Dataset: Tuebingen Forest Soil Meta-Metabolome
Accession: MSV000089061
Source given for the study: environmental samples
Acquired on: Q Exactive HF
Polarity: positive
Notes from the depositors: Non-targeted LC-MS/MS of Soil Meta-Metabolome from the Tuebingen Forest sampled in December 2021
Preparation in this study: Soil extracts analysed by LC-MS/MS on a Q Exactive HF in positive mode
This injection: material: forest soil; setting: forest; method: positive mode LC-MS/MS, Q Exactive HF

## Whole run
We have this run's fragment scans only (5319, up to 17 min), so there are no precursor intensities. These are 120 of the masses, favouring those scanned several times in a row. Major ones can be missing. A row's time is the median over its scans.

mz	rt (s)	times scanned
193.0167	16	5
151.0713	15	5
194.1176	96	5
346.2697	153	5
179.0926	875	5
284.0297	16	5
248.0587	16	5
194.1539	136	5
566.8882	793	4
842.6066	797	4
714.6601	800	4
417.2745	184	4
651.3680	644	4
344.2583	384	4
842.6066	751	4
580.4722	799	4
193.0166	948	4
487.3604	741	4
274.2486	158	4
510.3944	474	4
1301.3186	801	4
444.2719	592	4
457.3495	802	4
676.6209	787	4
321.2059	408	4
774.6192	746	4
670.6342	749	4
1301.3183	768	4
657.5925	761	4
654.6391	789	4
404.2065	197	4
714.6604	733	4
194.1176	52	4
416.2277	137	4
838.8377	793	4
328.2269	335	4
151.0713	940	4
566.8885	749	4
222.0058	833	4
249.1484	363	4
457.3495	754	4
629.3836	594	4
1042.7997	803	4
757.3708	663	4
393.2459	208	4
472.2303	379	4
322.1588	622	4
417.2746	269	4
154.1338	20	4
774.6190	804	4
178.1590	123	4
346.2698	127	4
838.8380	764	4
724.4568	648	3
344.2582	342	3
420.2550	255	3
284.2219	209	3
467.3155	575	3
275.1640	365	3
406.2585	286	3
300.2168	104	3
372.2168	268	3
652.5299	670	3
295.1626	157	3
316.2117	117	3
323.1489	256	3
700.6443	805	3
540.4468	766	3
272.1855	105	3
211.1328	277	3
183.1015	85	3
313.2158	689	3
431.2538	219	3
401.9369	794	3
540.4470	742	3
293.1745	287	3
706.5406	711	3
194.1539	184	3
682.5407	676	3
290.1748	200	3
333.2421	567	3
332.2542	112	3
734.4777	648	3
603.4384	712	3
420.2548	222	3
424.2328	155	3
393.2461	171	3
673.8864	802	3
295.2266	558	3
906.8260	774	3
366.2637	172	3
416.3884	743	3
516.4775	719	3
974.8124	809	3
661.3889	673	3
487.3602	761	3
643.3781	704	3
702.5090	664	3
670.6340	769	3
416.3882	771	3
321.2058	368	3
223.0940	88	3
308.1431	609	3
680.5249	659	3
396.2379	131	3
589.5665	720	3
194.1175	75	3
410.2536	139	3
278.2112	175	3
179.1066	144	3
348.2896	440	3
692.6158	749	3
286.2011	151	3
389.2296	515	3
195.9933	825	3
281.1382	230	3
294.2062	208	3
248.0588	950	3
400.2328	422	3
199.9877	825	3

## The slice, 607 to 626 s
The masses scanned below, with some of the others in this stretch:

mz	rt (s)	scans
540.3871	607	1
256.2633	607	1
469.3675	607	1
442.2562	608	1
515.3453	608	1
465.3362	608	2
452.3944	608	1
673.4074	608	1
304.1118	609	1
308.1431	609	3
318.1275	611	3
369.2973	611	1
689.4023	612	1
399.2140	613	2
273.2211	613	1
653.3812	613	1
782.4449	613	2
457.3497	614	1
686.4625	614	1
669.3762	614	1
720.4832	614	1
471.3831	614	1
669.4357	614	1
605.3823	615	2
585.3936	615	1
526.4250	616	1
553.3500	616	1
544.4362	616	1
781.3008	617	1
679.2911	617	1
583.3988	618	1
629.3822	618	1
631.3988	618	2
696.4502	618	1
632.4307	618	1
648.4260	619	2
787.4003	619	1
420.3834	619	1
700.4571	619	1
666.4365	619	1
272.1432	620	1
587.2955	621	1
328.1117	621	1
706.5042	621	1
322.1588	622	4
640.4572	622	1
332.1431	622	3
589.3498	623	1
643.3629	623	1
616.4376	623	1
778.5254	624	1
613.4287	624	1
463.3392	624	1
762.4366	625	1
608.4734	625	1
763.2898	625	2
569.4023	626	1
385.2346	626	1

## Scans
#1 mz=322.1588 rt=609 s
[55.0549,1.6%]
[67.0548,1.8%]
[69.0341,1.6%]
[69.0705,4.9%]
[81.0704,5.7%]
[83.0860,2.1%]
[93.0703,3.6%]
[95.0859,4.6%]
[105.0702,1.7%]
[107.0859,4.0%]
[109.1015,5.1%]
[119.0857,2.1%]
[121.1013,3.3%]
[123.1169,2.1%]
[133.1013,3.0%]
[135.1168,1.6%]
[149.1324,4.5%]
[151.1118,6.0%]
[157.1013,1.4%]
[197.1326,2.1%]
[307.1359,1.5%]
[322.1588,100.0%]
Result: Fragments with one fitting formula: 157.1013 C12H13+, 151.1118 C10H15O+, 149.1324 C11H17+, 119.0857 C9H11+, 109.1015 C8H13+, 107.0859 C8H11+, 105.0702 C8H9+, 95.0859 C7H11+, 93.0703 C7H9+, 83.0860 C6H11+, 81.0704 C6H9+.

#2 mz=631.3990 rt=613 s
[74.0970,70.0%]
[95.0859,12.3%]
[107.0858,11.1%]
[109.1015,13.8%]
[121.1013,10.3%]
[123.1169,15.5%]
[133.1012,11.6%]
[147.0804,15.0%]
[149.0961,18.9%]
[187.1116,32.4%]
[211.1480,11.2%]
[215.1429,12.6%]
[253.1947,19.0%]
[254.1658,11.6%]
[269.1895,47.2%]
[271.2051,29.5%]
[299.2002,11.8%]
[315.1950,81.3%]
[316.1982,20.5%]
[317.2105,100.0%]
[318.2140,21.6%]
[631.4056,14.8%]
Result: Ion formula C40H55O6+; adduct and structure open. This ion alone may not settle the call.
Peak formulas, by exact mass:
- 631.4056 precursor
- 315.1950 C20H27O3+
- 299.2002 C20H27O2+
- 271.2051 C19H27O+
- 269.1895 C19H25O+
- 253.1947 C19H25+
- 215.1429 C15H19O+
- 211.1480 C16H19+
- 187.1116 C13H15O+
- 147.0804 C10H11O+
- 109.1015 C8H13+
- 107.0858 C8H11+
- 95.0859 C7H11+

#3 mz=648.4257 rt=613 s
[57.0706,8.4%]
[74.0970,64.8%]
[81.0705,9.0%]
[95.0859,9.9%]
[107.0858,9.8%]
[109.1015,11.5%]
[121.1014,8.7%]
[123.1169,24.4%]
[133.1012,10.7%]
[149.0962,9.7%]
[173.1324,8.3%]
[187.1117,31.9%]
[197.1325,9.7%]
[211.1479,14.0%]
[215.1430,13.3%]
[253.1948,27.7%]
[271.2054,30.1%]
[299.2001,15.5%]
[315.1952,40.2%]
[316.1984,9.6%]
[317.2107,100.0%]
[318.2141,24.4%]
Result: Ion formula C40H58NO6+; adduct and structure open. Likely class: Prenol lipids.
Peak formulas, by exact mass:
- 317.2107 C20H29O3+
- 315.1952 C20H27O3+
- 299.2001 C20H27O2+
- 271.2054 C19H27O+
- 253.1948 C19H25+
- 215.1430 C15H19O+
- 211.1479 C16H19+
- 197.1325 C15H17+
- 187.1117 C13H15O+
- 109.1015 C8H13+
- 107.0858 C8H11+
- 95.0859 C7H11+
- 81.0705 C6H9+
- 57.0706 C4H9+

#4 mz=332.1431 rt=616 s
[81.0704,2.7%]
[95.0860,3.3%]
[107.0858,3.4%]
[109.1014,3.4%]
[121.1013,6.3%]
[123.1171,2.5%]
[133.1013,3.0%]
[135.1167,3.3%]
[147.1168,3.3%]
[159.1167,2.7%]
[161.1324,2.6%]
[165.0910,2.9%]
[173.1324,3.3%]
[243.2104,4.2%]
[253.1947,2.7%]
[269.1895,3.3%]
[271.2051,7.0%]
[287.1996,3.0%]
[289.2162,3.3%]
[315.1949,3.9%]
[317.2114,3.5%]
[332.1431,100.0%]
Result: Fragments with one fitting formula: 161.1324 C12H17+, 109.1014 C8H13+, 107.0858 C8H11+, 95.0860 C7H11+, 81.0704 C6H9+.

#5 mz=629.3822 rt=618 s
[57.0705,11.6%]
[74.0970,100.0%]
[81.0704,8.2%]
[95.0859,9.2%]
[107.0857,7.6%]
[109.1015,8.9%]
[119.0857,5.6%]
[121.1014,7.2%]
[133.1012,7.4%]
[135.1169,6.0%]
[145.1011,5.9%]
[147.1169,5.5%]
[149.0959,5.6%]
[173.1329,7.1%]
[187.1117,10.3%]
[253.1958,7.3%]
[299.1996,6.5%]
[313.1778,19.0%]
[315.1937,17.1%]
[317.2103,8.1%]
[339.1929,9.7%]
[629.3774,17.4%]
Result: Ion formula probably C40H53O6+. This ion alone may not settle the call. Much of the strong signal is not assigned to this ion.

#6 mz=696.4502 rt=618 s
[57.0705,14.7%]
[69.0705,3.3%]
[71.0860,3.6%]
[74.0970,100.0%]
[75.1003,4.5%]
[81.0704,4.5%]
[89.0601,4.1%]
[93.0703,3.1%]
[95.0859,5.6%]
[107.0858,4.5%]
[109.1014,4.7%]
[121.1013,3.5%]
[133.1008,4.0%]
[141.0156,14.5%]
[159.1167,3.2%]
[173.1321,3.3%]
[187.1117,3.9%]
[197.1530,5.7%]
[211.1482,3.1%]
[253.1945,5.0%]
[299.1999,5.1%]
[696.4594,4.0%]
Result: Fragments with one fitting formula: 95.0859 C7H11+, 74.0970 C4H12N+.

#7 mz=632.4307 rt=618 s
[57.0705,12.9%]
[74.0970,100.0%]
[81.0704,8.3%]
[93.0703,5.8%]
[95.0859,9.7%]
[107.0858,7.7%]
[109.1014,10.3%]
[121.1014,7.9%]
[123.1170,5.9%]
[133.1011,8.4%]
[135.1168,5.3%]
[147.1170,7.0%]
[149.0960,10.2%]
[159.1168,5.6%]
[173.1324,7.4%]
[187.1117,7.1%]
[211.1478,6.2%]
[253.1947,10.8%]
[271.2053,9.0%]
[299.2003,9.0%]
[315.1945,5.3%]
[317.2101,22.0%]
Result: Ion formula probably C40H58NO5+. This ion alone may not settle the call.
Peak formulas, by exact mass:
- 299.2003 C20H27O2+
- 271.2053 C19H27O+
- 253.1947 C19H25+
- 211.1478 C16H19+
- 187.1117 C13H15O+
- 109.1014 C8H13+
- 107.0858 C8H11+
- 95.0859 C7H11+
- 93.0703 C7H9+
- 81.0704 C6H9+
- 74.0970 C4H12N+
- 57.0705 C4H9+

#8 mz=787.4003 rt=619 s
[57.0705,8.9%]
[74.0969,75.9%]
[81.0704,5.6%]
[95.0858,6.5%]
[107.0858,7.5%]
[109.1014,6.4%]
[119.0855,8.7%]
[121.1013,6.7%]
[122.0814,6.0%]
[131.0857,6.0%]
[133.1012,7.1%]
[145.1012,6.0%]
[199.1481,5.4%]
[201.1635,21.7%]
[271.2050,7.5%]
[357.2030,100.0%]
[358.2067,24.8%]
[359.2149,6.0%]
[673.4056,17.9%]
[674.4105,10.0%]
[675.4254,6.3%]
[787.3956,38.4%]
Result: Fragments with one fitting formula: 122.0814 C4H12NO3+, 119.0855 C9H11+, 109.1014 C8H13+, 107.0858 C8H11+, 95.0858 C7H11+, 81.0704 C6H9+, 74.0969 C4H12N+.

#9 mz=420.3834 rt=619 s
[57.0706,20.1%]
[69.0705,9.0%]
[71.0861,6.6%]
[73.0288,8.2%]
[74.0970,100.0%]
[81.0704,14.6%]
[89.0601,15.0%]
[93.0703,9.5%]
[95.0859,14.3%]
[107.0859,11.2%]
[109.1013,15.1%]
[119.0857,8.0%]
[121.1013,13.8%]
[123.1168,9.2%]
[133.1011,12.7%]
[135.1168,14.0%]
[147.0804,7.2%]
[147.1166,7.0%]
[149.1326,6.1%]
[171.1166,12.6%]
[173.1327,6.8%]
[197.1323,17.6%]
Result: Ion formula C27H50NO2+; adduct and structure open.
Peak formulas, by exact mass:
- 197.1323 C15H17+
- 171.1166 C13H15+
- 149.1326 C11H17+
- 147.0804 C10H11O+
- 119.0857 C9H11+
- 109.1013 C8H13+
- 107.0859 C8H11+
- 95.0859 C7H11+
- 93.0703 C7H9+
- 81.0704 C6H9+
- 73.0288 C3H5O2+
- 71.0861 C5H11+
- 69.0705 C5H9+
- 57.0706 C4H9+

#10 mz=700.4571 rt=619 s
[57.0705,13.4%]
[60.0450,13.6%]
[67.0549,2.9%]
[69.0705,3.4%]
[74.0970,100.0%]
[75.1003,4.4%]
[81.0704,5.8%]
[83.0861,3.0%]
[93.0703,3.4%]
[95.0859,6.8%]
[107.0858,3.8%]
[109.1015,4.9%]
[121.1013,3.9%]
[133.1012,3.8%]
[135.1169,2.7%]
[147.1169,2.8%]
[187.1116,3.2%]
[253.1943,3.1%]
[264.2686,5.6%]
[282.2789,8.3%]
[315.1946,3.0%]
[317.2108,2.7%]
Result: Fragments with one fitting formula: 95.0859 C7H11+, 81.0704 C6H9+, 74.0970 C4H12N+. Candidate ion formulas, none certain: C44H62NO6+ 0.38.

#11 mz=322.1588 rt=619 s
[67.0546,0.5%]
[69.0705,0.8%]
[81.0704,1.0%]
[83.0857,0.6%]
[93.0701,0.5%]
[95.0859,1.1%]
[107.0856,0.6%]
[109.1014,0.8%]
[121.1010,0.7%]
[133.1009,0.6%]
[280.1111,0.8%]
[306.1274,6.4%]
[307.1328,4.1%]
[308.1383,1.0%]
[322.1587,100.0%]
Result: Fragments with one fitting formula: 109.1014 C8H13+, 107.0856 C8H11+, 95.0859 C7H11+, 93.0701 C7H9+, 83.0857 C6H11+, 81.0704 C6H9+, 67.0546 C5H7+.

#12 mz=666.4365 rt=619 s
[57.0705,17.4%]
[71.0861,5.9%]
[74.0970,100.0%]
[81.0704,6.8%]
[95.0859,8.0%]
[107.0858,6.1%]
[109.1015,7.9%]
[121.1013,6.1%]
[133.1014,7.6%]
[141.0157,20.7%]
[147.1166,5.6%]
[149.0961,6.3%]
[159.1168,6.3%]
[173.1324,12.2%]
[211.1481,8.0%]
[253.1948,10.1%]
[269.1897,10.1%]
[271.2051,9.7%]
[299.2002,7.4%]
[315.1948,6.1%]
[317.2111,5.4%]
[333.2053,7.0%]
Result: Ion formula C40H60NO7+; adduct and structure open. This ion alone may not settle the call.
Peak formulas, by exact mass:
- 317.2111 C20H29O3+
- 299.2002 C20H27O2+
- 271.2051 C19H27O+
- 269.1897 C19H25O+
- 253.1948 C19H25+
- 211.1481 C16H19+
- 109.1015 C8H13+
- 107.0858 C8H11+
- 95.0859 C7H11+
- 81.0704 C6H9+
- 74.0970 C4H12N+
- 71.0861 C5H11+
- 57.0705 C4H9+

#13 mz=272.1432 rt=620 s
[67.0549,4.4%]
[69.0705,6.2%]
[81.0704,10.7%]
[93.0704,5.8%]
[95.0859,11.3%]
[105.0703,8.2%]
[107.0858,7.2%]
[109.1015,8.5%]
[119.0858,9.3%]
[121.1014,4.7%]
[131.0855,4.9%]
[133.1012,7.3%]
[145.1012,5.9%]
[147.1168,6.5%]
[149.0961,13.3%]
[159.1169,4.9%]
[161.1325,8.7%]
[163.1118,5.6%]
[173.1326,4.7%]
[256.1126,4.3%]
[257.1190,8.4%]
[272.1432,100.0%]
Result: Fragments with one fitting formula: 163.1118 C11H15O+, 161.1325 C12H17+, 119.0858 C9H11+, 109.1015 C8H13+, 107.0858 C8H11+, 105.0703 C8H9+, 95.0859 C7H11+, 93.0704 C7H9+, 81.0704 C6H9+.

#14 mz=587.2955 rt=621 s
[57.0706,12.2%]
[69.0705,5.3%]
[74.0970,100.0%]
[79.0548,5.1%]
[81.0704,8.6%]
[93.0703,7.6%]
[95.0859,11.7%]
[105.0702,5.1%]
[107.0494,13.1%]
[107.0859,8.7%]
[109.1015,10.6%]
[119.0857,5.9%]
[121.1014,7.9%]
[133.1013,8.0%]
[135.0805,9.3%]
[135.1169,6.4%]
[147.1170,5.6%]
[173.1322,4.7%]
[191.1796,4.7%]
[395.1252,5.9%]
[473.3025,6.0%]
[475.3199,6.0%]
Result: Fragments with one fitting formula: 135.0805 C9H11O+, 119.0857 C9H11+, 109.1015 C8H13+, 107.0859 C8H11+, 107.0494 C7H7O+, 105.0702 C8H9+, 95.0859 C7H11+, 93.0703 C7H9+, 81.0704 C6H9+, 74.0970 C4H12N+. Candidate ion formulas, none certain: C31H43N2O9+ 0.20.

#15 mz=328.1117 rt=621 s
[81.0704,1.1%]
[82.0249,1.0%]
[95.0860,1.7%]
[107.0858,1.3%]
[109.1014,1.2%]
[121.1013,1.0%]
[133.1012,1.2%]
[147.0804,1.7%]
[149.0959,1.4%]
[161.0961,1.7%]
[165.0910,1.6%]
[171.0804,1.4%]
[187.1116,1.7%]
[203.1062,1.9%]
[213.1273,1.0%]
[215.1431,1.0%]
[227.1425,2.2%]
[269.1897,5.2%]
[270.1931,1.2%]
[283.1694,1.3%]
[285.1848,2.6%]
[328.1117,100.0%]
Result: Fragments with one fitting formula: 161.0961 C11H13O+, 147.0804 C10H11O+, 109.1014 C8H13+, 107.0858 C8H11+, 95.0860 C7H11+, 81.0704 C6H9+.

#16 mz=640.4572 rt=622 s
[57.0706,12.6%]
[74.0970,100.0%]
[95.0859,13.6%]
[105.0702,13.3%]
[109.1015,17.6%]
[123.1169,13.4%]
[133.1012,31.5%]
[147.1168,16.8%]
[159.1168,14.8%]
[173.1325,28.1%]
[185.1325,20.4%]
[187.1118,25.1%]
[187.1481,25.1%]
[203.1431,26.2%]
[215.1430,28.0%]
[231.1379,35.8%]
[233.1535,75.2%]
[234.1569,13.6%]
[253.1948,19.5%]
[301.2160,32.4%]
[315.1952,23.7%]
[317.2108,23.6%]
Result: Candidate ion formulas, none certain: C39H62NO6+ 0.87. If C39H62NO6+: fragment formulas: 317.2108 C20H29O3+, 315.1952 C20H27O3+, 301.2160 C20H29O2+, 253.1948 C19H25+, 233.1535 C15H21O2+, 231.1379 C15H19O2+, 215.1430 C15H19O+, 203.1431 C14H19O+, 187.1481 C14H19+, 187.1118 C13H15O+, 185.1325 C14H17+, 109.1015 C8H13+, 105.0702 C8H9+, 95.0859 C7H11+, 74.0970 C4H12N+, 57.0706 C4H9+.

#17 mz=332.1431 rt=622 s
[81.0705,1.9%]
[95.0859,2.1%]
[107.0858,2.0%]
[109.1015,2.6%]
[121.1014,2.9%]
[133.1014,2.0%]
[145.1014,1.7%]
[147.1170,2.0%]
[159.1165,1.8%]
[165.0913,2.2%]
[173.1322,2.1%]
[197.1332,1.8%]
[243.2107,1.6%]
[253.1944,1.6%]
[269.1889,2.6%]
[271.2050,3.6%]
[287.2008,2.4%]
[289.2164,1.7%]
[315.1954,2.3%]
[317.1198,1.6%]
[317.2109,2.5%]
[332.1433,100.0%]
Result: Fragments with one fitting formula: 165.0913 C10H13O2+, 109.1015 C8H13+, 107.0858 C8H11+, 95.0859 C7H11+, 81.0705 C6H9+.

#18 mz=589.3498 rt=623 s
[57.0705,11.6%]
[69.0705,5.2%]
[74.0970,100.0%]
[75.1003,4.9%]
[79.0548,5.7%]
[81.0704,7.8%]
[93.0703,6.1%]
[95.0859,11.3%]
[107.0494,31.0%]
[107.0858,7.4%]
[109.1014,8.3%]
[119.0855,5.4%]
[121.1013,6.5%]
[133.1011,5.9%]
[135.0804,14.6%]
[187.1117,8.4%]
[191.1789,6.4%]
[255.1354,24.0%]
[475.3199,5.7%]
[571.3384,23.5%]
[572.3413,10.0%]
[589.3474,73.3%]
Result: Fragments with one fitting formula: 135.0804 C9H11O+, 119.0855 C9H11+, 109.1014 C8H13+, 107.0858 C8H11+, 107.0494 C7H7O+, 95.0859 C7H11+, 93.0703 C7H9+, 81.0704 C6H9+, 79.0548 C6H7+, 74.0970 C4H12N+.

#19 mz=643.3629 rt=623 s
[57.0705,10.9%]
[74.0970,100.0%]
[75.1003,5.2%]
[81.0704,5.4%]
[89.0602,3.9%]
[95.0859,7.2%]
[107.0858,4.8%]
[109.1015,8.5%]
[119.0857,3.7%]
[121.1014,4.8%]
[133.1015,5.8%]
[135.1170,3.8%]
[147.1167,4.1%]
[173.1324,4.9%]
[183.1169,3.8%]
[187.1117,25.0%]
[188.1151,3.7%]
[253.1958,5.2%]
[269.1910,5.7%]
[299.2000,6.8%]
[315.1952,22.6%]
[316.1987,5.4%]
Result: Fragments with one fitting formula: 109.1015 C8H13+, 95.0859 C7H11+, 81.0704 C6H9+, 74.0970 C4H12N+.

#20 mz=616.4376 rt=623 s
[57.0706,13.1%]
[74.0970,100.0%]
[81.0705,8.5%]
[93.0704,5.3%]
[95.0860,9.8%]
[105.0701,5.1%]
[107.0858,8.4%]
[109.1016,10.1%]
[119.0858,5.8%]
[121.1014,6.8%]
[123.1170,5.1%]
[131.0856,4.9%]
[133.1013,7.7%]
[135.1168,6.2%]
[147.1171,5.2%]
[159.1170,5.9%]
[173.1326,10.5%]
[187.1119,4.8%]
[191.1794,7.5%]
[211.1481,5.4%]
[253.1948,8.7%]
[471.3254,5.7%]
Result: Ion formula probably C40H58NO4+. This ion alone may not settle the call.
Peak formulas, by exact mass:
- 471.3254 C33H43O2+ (C7H15NO2 lost)
- 253.1948 C19H25+
- 211.1481 C16H19+
- 191.1794 C14H23+
- 187.1119 C13H15O+
- 119.0858 C9H11+
- 109.1016 C8H13+
- 107.0858 C8H11+
- 105.0701 C8H9+
- 95.0860 C7H11+
- 93.0704 C7H9+
- 81.0705 C6H9+
- 74.0970 C4H12N+
- 57.0706 C4H9+

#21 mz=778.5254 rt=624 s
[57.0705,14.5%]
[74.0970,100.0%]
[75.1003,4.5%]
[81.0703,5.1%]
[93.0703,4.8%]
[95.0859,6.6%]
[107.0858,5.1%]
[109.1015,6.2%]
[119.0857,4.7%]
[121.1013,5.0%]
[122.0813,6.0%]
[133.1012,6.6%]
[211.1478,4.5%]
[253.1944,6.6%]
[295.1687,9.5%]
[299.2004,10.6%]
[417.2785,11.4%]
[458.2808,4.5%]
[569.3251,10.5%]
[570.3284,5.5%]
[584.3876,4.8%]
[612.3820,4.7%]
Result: Fragments with one fitting formula: 122.0813 C4H12NO3+, 109.1015 C8H13+, 107.0858 C8H11+, 95.0859 C7H11+, 81.0703 C6H9+, 74.0970 C4H12N+.

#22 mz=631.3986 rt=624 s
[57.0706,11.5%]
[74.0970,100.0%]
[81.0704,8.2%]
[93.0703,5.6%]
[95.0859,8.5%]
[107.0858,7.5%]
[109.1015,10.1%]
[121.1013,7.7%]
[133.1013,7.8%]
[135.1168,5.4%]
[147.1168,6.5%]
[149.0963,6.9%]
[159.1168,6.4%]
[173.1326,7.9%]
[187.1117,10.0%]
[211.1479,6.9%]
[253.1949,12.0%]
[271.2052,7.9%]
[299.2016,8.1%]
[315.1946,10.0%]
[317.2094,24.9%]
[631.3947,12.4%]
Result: Ion formula C40H55O6+; adduct and structure open. This ion alone may not settle the call. Much of the strong signal is not assigned to this ion.

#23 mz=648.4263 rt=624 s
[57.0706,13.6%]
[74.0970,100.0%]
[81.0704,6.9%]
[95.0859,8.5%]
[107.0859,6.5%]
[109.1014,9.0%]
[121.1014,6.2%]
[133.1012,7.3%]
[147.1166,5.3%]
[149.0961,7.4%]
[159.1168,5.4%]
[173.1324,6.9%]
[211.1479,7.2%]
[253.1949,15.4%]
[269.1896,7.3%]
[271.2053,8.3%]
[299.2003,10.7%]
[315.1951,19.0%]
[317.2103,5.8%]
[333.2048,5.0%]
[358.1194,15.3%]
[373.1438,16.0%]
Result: Ion formula C40H58NO6+; adduct and structure open.
Peak formulas, by exact mass:
- 315.1951 C20H27O3+
- 299.2003 C20H27O2+
- 271.2053 C19H27O+
- 269.1896 C19H25O+
- 253.1949 C19H25+
- 211.1479 C16H19+
- 109.1014 C8H13+
- 107.0859 C8H11+
- 95.0859 C7H11+
- 81.0704 C6H9+
- 57.0706 C4H9+

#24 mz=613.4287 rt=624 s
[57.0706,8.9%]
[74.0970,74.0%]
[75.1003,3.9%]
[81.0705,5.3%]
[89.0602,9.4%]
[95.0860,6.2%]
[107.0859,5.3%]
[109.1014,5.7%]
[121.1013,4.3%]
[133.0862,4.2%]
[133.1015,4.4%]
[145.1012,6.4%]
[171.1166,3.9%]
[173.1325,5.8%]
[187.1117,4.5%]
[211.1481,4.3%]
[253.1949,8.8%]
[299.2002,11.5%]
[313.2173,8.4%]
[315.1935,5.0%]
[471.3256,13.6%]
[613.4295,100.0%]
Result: Ion formula C32H62NaO9+; adduct and structure open. This ion alone may not settle the call.

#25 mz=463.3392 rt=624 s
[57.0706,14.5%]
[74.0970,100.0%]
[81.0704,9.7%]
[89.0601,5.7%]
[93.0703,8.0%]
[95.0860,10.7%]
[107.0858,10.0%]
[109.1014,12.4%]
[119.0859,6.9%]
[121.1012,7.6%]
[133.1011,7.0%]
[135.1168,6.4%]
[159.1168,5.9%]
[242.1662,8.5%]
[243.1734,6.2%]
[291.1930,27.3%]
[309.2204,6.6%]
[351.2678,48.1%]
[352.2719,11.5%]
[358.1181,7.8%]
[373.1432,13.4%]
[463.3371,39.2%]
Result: Fragments with one fitting formula: 119.0859 C9H11+, 109.1014 C8H13+, 107.0858 C8H11+, 95.0860 C7H11+, 93.0703 C7H9+, 89.0601 C4H9O2+, 81.0704 C6H9+, 74.0970 C4H12N+.

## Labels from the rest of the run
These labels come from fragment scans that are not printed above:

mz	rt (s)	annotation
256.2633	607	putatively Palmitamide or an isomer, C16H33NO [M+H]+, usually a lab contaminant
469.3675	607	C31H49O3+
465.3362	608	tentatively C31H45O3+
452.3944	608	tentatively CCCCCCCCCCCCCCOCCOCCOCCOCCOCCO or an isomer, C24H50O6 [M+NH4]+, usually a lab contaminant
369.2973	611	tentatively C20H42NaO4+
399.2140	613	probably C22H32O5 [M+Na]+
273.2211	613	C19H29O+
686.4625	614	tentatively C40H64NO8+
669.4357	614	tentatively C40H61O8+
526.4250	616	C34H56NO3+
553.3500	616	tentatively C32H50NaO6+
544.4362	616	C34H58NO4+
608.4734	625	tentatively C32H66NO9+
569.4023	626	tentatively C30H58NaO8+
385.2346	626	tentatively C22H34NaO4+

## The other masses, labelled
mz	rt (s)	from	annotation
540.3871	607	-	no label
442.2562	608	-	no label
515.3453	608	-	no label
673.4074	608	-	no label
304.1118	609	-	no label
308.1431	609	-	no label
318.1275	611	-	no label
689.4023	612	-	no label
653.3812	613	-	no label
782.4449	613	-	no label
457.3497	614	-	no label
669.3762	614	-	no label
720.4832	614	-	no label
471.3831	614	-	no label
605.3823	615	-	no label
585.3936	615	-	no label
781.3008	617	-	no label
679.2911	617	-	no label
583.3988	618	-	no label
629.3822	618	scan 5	tentatively C40H53O6+ (the spectrum may be mixed)
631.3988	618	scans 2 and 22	probably C40H55O6+
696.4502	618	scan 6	no label
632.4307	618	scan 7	tentatively C40H58NO5+
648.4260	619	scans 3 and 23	C40H58NO6+
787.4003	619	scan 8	no label
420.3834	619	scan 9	C27H50NO2+
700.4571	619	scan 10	no label
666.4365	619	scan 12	probably C40H60NO7+
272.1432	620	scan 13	no label
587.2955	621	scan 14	no label
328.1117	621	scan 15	no label
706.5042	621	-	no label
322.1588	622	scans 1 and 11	no label
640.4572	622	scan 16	no label
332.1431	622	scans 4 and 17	no label
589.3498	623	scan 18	no label
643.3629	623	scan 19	no label
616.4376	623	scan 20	tentatively C40H58NO4+
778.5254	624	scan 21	no label
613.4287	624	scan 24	probably C32H62NaO9+
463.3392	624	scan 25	no label
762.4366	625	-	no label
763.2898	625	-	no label